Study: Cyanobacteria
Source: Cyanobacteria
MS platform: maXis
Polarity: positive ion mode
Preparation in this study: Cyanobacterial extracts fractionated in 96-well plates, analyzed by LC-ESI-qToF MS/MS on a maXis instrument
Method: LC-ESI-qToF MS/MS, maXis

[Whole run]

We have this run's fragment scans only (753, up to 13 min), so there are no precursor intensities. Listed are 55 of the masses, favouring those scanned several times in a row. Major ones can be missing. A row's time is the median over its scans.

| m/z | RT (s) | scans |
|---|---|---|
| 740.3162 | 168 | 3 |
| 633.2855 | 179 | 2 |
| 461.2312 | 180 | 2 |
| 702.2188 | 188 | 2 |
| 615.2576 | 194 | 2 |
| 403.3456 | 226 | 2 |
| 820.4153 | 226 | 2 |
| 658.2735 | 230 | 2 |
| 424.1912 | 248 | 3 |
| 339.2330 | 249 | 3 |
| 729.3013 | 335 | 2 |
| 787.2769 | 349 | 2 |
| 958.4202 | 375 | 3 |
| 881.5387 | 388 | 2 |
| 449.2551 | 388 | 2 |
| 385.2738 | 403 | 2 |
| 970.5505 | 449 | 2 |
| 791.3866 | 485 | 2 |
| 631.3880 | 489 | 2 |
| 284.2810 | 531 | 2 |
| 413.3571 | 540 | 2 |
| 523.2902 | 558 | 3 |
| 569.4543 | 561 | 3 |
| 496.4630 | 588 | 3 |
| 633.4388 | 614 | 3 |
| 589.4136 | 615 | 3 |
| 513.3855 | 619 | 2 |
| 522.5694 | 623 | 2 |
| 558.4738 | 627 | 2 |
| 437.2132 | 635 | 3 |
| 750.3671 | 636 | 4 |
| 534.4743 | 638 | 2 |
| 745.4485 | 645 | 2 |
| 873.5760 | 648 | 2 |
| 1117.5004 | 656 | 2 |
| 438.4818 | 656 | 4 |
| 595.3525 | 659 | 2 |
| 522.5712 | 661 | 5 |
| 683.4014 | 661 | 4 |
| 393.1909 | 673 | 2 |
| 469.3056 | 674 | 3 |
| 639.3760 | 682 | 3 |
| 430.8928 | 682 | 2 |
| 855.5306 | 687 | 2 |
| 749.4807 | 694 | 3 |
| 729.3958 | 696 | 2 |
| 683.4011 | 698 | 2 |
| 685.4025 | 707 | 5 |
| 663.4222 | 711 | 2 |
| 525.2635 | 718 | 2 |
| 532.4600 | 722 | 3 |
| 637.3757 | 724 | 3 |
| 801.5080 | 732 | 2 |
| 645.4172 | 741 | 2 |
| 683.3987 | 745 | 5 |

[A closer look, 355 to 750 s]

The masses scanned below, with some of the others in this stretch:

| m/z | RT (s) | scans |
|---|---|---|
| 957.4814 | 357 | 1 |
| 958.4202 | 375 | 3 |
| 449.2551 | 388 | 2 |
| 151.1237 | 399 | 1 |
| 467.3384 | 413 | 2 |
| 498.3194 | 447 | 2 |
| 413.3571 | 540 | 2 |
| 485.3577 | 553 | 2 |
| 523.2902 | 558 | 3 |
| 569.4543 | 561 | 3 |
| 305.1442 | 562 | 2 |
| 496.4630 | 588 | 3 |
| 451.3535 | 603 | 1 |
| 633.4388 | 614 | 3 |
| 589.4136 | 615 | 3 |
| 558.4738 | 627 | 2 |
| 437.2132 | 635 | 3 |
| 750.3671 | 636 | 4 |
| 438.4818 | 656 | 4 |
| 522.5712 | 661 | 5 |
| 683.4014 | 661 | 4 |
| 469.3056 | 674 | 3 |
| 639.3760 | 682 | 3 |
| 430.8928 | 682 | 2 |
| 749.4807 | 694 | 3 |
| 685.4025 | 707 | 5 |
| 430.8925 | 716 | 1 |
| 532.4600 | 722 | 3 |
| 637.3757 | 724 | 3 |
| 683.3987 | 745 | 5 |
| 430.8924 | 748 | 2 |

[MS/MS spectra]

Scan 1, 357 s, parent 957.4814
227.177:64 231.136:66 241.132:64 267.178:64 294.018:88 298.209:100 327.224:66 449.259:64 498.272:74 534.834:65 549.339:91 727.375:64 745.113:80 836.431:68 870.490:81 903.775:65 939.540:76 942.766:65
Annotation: Ion formula probably C50H76Cl2N2NaO10+. This ion alone may not settle the call.
Peaks:
- m/z 267.178 C12H27O6+

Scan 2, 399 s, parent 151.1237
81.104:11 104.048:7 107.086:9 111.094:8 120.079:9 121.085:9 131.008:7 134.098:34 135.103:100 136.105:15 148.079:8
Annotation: Ion formula probably C9H15N2+. A better scan would help confirm this.
Peaks:
- m/z 134.098 C9H12N+ loss of NH3
- m/z 120.079 C8H10N+ loss of CH5N
- m/z 107.086 C8H11+ loss of CH4N2

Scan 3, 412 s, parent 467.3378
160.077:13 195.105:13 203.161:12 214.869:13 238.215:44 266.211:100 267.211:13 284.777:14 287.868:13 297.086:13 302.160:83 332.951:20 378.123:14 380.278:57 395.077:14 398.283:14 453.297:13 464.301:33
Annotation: Ion formula probably C27H47O6+. This ion alone may not settle the call.

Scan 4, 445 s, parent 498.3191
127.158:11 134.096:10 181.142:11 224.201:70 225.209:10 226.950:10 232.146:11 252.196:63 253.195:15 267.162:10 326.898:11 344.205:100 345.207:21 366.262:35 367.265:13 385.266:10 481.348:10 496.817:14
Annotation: Ion formula probably C23H49NO8P+. The call may need more than this one scan.
Peaks:
- m/z 366.262 C21H36NO4+
- m/z 252.196 C15H26NO2+
- m/z 224.201 C14H26NO+
- m/z 134.096 C9H12N+

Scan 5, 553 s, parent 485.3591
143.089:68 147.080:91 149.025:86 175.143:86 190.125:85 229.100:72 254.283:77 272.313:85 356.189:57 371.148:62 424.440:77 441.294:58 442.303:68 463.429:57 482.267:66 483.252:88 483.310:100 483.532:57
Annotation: Ion formula probably C29H50NaO4+. This ion alone may not settle the call.

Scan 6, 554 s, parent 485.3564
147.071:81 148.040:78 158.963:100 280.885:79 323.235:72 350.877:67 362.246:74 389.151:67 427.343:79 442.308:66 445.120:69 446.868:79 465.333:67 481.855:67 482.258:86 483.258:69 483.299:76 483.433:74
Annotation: Ion formula probably C29H50NaO4+. This ion alone may not settle the call.

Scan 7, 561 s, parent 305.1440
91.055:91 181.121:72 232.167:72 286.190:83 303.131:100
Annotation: Ion formula probably C21H22P+.

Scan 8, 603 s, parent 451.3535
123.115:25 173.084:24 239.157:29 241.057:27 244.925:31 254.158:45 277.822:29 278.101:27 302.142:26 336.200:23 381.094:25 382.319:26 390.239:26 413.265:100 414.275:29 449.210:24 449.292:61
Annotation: Ion formula probably C29H48NaO2+. This ion alone may not settle the call.

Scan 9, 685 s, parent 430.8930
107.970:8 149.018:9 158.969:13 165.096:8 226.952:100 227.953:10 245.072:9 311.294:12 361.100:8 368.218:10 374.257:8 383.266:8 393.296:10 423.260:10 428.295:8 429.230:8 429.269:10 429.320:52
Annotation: Likely inorganic or metal-containing ion. A better scan would help confirm this.

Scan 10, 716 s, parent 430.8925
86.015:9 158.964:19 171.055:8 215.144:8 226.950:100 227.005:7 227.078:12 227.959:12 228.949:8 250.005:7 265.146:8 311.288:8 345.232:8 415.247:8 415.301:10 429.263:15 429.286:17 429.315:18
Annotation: Likely inorganic or metal-containing ion. A better scan would help confirm this.

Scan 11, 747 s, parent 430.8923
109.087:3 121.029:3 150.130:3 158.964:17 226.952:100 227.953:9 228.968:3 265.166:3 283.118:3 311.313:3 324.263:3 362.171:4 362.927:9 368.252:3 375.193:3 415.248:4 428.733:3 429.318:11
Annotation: Likely inorganic or metal-containing ion. A better scan would help confirm this.

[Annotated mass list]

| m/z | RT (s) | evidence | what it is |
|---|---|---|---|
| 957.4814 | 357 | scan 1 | tentatively C50H76Cl2N2NaO10+ |
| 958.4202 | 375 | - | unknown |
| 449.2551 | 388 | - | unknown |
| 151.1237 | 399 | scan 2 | tentatively C9H15N2+ |
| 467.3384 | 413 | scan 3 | tentatively C27H47O6+ |
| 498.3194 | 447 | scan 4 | tentatively C23H49NO8P+ |
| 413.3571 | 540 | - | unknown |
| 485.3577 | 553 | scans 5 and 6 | tentatively C29H50NaO4+ |
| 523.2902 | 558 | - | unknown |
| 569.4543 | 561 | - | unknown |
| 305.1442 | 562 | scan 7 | tentatively C21H22P+ |
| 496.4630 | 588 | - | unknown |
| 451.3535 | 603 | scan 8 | tentatively C29H48NaO2+ |
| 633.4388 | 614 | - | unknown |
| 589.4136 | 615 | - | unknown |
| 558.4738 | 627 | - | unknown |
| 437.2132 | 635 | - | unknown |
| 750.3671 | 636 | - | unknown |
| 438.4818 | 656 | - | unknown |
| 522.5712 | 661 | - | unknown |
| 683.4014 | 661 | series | likely an ethoxylated polymer, in a series 44.026 Da apart in neutral mass |
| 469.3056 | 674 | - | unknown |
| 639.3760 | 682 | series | likely an ethoxylated polymer, in a series 44.026 Da apart in neutral mass |
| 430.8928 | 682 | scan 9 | probably an inorganic or metal-containing ion |
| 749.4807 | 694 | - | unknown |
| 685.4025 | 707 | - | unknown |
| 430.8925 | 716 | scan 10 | probably an inorganic or metal-containing ion |
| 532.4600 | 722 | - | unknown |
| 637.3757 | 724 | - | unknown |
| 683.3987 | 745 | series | likely an ethoxylated polymer, in a series 44.026 Da apart in neutral mass |
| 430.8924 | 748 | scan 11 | probably an inorganic or metal-containing ion |